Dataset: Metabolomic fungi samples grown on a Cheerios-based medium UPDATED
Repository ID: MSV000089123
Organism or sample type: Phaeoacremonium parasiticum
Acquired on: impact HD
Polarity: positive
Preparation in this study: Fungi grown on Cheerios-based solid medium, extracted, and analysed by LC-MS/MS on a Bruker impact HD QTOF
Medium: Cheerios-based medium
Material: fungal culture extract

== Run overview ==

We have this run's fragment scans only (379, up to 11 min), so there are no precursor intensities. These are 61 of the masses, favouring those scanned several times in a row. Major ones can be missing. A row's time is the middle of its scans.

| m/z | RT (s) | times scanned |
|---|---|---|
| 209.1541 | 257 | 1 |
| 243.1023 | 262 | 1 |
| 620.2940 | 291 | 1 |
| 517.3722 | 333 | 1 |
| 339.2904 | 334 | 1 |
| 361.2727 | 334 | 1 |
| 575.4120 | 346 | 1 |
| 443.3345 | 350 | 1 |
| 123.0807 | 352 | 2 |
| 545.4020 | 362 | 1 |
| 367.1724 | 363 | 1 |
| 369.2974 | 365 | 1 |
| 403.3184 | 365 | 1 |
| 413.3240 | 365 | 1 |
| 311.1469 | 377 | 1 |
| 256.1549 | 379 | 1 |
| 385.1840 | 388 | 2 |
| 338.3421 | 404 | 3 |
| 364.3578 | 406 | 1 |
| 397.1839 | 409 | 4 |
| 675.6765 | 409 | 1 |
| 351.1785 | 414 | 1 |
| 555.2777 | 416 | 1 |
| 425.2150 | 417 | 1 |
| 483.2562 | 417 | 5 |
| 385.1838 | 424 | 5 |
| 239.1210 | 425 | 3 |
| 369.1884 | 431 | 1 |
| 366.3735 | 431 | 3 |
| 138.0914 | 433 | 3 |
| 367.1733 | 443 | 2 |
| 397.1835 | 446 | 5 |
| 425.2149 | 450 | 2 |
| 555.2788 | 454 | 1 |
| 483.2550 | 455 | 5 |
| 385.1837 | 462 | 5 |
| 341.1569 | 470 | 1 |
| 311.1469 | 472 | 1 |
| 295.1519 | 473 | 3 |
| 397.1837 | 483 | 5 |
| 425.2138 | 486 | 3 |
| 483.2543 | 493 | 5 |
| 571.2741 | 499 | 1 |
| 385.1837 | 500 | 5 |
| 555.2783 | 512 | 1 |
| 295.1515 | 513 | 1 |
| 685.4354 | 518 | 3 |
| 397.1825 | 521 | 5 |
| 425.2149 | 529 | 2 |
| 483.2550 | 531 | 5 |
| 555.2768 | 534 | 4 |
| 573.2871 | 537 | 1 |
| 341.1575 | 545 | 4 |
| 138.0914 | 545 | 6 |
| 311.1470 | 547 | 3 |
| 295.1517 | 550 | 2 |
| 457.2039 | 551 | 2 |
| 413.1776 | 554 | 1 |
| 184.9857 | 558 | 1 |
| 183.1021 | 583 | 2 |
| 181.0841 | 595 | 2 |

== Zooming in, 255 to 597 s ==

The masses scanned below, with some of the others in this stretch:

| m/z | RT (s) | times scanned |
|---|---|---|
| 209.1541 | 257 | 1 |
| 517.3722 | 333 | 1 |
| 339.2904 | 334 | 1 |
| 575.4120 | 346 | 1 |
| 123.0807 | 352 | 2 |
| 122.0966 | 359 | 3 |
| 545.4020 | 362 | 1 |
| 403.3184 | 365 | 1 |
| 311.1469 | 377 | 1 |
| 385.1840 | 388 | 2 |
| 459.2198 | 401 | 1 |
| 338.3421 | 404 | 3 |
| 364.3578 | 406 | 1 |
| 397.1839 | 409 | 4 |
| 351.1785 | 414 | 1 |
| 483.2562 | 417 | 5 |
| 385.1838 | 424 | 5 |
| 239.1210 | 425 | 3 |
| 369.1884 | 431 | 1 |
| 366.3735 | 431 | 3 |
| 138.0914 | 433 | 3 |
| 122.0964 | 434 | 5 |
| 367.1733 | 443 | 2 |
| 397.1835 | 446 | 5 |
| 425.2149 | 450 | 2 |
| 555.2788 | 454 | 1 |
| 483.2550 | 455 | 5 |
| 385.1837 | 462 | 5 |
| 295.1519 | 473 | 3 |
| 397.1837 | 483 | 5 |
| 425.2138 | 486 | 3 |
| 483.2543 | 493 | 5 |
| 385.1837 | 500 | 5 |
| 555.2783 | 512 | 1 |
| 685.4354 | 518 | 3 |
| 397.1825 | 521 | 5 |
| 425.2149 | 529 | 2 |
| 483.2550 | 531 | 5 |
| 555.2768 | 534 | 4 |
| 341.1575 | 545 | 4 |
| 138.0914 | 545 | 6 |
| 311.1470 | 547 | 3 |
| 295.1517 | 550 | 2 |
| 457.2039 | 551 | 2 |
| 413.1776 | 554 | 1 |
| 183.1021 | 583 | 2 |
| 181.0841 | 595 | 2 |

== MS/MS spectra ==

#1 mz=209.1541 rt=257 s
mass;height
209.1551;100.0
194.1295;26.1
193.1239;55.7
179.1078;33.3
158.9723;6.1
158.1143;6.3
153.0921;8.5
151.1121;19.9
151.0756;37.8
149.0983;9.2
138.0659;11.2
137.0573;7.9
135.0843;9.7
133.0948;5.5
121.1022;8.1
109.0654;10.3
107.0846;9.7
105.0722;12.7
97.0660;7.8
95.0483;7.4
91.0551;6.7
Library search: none. Formula: undetermined. Mass differences fit C4H8 to 153.0921. By mass alone: 151.1121 C10H15O+, 109.0654 C7H9O+, 91.0551 C7H7+.

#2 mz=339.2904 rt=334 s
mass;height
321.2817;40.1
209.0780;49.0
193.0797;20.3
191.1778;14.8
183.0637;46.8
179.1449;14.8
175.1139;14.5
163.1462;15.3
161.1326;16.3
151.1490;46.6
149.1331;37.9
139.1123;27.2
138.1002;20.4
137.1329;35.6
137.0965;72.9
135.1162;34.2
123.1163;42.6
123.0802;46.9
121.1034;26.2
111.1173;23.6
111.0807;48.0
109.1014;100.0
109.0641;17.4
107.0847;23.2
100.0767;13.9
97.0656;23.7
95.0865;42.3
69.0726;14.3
C21H39O3+; most likely C21H38O3 as [M+H]+. No structure assigned.
Peak assignments: 95.0865 C7H11+ | 97.0656 C6H9O+ | 107.0847 C8H11+ | 109.0641 C7H9O+ | 109.1014 C8H13+ | 111.0807 C7H11O+ | 111.1173 C8H15+ | 123.1163 C9H15+ | 135.1162 C10H15+ | 137.0965 C9H13O+ | 137.1329 C10H17+ | 139.1123 C9H15O+ | 149.1331 C11H17+ loss of C10H22O3 | 161.1326 C12H17+ | 191.1778 C14H23+ loss of C7H16O3

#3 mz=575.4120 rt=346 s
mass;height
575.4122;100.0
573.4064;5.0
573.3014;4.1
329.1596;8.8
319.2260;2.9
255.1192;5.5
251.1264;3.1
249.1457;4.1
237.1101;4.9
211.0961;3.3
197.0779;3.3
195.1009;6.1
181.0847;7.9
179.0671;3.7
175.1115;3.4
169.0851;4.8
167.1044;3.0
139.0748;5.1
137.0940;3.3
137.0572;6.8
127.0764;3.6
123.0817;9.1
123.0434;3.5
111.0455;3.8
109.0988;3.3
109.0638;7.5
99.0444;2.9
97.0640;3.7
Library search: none. Formula: undetermined. By mass alone: 99.0444 C5H7O2+.

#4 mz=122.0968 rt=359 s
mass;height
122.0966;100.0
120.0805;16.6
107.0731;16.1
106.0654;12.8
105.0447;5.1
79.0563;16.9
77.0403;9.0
C8H12N+; most likely C8H11N as [M+H]+. No structure assigned.

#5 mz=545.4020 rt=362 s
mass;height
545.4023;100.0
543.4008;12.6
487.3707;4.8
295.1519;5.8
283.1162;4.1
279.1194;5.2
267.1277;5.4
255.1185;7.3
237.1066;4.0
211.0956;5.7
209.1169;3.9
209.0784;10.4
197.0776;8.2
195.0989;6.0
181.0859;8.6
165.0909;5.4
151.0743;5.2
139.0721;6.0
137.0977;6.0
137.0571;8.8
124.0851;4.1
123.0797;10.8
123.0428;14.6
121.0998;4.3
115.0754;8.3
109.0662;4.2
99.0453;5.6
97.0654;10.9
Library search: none. Formula: undetermined. By mass alone: 97.0654 C6H9O+.

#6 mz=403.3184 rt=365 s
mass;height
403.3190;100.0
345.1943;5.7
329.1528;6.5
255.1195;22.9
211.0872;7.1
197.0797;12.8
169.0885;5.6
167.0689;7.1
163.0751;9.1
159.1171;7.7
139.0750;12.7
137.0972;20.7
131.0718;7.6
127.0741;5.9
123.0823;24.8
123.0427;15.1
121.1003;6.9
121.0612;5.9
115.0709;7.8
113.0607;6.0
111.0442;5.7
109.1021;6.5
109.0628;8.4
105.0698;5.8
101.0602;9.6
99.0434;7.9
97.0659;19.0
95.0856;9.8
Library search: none. Formula: undetermined. By mass alone: 159.1171 C12H15+, 113.0607 C6H9O2+, 109.1021 C8H13+, 105.0698 C8H9+, 101.0602 C5H9O2+, 95.0856 C7H11+.

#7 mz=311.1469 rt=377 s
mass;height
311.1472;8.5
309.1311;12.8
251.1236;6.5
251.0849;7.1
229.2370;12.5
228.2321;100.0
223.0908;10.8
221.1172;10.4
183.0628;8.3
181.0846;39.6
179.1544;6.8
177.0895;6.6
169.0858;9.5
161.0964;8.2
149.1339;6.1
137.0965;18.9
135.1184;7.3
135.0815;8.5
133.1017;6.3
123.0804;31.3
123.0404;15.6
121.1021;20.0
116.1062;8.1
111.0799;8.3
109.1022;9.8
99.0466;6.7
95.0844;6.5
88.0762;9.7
Ion formula probably C14H24NaO6+. A better scan would help confirm this.

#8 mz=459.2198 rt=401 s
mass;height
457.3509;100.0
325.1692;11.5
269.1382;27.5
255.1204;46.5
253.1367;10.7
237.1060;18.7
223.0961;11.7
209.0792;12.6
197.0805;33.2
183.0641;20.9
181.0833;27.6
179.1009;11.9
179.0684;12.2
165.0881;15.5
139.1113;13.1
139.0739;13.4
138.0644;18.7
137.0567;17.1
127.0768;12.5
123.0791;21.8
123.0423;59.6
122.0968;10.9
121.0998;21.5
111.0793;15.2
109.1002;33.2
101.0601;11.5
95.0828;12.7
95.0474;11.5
Likely magnesium adduct ion: MgC16H38N3O8Cl+.

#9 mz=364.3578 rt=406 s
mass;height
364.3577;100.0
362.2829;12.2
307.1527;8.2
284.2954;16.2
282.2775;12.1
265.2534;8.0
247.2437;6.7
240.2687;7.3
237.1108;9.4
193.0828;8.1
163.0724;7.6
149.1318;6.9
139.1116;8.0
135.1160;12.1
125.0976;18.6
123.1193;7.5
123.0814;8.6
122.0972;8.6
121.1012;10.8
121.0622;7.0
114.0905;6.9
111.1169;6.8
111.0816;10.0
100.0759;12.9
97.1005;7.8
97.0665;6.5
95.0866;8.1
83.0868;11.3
Ion formula probably C24H46NO+.

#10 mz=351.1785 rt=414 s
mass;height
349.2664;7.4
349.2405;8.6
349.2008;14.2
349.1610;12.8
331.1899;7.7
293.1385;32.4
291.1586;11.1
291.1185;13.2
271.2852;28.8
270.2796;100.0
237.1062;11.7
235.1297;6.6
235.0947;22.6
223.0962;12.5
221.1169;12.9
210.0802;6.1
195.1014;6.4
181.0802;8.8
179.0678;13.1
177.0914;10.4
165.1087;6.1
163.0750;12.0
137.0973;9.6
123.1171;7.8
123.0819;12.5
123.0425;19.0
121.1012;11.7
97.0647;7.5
Ion formula probably C17H28NaO6+. The call may need more than this one scan.

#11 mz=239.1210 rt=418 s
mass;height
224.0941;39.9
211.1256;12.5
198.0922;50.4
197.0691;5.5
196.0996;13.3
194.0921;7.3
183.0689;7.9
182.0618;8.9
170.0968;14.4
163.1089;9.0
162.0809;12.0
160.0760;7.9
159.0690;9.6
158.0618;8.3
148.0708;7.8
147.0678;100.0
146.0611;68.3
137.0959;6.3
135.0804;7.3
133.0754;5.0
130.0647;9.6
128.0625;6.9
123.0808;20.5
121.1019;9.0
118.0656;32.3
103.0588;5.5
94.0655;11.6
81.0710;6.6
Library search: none. Formula: undetermined. Mass differences fit CO to 211.1256. By mass alone: 133.0754 C8H9N2+, 121.1019 C9H13+, 118.0656 C8H8N+, 94.0655 C6H8N+.

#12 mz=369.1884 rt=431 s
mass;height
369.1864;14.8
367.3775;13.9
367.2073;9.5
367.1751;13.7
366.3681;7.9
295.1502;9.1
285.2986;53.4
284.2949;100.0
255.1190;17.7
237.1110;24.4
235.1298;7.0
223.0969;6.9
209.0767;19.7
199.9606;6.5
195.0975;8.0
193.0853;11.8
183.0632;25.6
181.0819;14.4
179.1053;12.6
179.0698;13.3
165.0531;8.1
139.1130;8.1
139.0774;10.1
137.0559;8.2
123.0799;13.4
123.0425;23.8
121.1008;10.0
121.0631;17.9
Ion formula probably C19H29O7+. The call may need more than this one scan. Some main peaks are unassigned, so the spectrum may be mixed.

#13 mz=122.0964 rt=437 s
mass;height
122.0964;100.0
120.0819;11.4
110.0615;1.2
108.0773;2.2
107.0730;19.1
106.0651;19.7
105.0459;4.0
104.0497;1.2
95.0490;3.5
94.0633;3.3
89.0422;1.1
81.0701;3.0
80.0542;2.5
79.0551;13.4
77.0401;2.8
C8H12N+; most likely C8H11N as [M+H]+. No structure assigned. A better scan would help confirm this.
Ranked candidates for C8H11N [M+H]+: 2,4,6-Trimethylpyridine, Cc1cc(C)nc(C)c1: 31% | 2,3,6-trimethylpyridine, Cc1ccc(C)c(C)n1: 3% | none of these: 66%
Peak assignments: 79.0551 C6H7+ loss of C2H5N | 81.0701 C6H9+ loss of C2H3N | 106.0651 C7H8N+ loss of CH4 | 107.0730 C7H9N+• | 122.0964 C8H12N+ precursor

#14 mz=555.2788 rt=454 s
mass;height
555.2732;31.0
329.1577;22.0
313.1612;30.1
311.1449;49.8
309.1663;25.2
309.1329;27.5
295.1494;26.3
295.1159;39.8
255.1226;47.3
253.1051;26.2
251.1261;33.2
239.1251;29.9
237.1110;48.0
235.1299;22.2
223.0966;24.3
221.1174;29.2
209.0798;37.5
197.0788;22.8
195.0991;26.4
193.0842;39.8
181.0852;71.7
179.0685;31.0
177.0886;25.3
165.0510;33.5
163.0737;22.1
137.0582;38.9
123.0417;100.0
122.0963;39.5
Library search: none. Ranked ion formulas (unconfirmed): C26H44NaO11+, score 0.09. By mass alone: 122.0963 C8H12N+.

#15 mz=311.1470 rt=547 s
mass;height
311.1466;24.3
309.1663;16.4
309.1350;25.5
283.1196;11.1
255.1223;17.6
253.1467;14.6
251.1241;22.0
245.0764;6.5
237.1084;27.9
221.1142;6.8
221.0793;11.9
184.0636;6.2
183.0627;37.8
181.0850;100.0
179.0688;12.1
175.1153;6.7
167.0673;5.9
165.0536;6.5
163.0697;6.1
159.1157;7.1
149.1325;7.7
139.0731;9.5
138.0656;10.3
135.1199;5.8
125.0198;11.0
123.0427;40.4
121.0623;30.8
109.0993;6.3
Ion formula probably C14H24NaO6+. The call may need more than this one scan.
Peak assignments: 125.0198 C4H6NaO3+ loss of C10H18O3 | 139.0731 C6H12NaO2+ loss of C8H12O4 | 149.1325 C11H17+ loss of C3H7NaO6 | 159.1157 C12H15+ | 165.0536 C9H9O3+ | 167.0673 C7H12NaO3+ loss of C7H12O3 | 221.1142 C11H18NaO3+ loss of C3H6O3 | 251.1241 C12H20NaO4+ loss of C2H4O2 | 311.1466 C14H24NaO6+ precursor

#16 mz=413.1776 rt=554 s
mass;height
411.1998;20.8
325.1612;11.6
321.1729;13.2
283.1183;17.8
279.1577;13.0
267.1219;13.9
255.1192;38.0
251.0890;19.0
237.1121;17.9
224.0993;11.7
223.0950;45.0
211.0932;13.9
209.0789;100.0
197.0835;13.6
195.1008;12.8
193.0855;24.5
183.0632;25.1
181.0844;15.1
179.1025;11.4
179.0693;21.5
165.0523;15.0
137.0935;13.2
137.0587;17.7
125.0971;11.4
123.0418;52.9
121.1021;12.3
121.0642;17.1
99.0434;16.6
C18H30NaO9+; most likely C18H30O9 as [M+Na]+. No structure assigned. A better scan would help confirm this.
Peak assignments: 99.0434 C5H7O2+ | 121.1021 C9H13+ | 137.0935 C7H14NaO+ | 165.0523 C7H10NaO3+ | 179.1025 C9H16NaO2+ | 211.0932 C9H16NaO4+ | 251.0890 C11H16NaO5+ loss of C7H14O4 | 283.1183 C14H19O6+ | 325.1612 C15H26NaO6+ loss of C3H4O3

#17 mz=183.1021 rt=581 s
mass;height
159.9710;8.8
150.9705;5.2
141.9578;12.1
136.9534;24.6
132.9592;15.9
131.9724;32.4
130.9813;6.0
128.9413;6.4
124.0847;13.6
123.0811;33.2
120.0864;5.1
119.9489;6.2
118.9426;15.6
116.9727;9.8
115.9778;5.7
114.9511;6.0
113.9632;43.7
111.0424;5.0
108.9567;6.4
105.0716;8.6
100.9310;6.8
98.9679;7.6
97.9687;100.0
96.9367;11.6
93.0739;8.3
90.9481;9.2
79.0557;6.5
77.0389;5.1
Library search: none. Formula: undetermined. By mass alone: 77.0389 C6H5+.

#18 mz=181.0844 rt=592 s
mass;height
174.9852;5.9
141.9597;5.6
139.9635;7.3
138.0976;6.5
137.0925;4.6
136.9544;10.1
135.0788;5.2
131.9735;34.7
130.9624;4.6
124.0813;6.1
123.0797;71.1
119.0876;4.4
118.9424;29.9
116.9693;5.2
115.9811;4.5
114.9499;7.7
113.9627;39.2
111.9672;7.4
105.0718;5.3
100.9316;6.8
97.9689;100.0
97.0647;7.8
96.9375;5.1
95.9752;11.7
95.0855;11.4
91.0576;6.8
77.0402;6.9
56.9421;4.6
Reads as inorganic or metal-containing ion. A better scan would help confirm this.

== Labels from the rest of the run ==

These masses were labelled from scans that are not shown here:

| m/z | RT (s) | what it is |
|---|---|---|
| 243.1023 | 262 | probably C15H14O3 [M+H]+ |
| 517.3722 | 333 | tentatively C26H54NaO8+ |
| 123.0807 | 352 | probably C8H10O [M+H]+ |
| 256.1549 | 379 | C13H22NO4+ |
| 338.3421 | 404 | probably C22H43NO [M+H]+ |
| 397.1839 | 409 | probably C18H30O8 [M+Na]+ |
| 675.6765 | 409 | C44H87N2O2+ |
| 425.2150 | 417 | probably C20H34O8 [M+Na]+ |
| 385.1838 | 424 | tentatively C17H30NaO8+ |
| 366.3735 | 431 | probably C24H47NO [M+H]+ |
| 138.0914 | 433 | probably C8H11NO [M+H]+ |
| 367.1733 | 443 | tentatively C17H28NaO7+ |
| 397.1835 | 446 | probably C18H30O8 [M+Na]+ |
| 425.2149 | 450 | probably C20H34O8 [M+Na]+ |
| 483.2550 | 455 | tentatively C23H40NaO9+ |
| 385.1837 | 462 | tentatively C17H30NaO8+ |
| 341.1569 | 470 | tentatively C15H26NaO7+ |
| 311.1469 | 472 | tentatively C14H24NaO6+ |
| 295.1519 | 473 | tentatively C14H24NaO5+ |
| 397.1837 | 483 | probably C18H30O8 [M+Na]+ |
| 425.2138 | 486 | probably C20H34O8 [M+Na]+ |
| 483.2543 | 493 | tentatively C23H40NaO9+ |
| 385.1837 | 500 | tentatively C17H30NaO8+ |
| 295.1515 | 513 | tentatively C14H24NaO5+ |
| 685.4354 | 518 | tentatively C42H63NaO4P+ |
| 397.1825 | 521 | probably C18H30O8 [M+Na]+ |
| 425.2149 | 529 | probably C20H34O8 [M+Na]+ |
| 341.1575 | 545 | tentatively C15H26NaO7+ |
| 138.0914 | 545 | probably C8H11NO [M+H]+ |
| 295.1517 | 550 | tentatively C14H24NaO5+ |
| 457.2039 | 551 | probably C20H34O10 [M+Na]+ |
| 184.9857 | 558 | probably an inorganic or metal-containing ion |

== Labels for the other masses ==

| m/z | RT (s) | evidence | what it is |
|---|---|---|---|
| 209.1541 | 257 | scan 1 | unlabelled |
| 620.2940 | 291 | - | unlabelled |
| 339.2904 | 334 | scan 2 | probably C21H38O3 [M+H]+ |
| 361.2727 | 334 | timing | probably [M+Na]+ of the molecule that gives 339.2904 (C21H38O3) |
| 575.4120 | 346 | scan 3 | unlabelled |
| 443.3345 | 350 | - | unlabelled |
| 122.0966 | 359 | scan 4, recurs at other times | probably C8H11N [M+H]+ (perhaps background, or a peak's tail) |
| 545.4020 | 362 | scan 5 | unlabelled |
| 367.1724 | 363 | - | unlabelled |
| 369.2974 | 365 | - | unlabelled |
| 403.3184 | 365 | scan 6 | unlabelled |
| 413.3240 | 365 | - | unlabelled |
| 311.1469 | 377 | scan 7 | tentatively C14H24NaO6+ |
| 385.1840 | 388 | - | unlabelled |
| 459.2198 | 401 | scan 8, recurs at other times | probably a magnesium adduct ion (perhaps background, or a peak's tail) |
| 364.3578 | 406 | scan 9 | tentatively C24H46NO+ |
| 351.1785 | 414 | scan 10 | tentatively C17H28NaO6+ |
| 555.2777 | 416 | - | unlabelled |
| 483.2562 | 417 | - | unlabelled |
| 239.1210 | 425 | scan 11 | unlabelled |
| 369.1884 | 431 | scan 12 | tentatively C19H29O7+ (the spectrum may be mixed) |
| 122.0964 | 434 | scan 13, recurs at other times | probably C8H11N [M+H]+ (perhaps background, or a peak's tail) |
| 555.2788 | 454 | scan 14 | unlabelled |
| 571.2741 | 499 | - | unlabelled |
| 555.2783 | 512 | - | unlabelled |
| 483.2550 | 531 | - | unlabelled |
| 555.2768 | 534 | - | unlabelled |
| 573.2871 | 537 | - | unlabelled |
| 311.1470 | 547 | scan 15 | tentatively C14H24NaO6+ |
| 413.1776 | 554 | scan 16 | probably C18H30O9 [M+Na]+ |
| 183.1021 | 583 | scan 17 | unlabelled |
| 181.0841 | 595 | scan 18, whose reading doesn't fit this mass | unlabelled |

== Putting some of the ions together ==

- At 334 s, 2 masses probably come from one molecule, C21H38O3: 339.2904 [M+H]+ and 361.2727 [M+Na]+.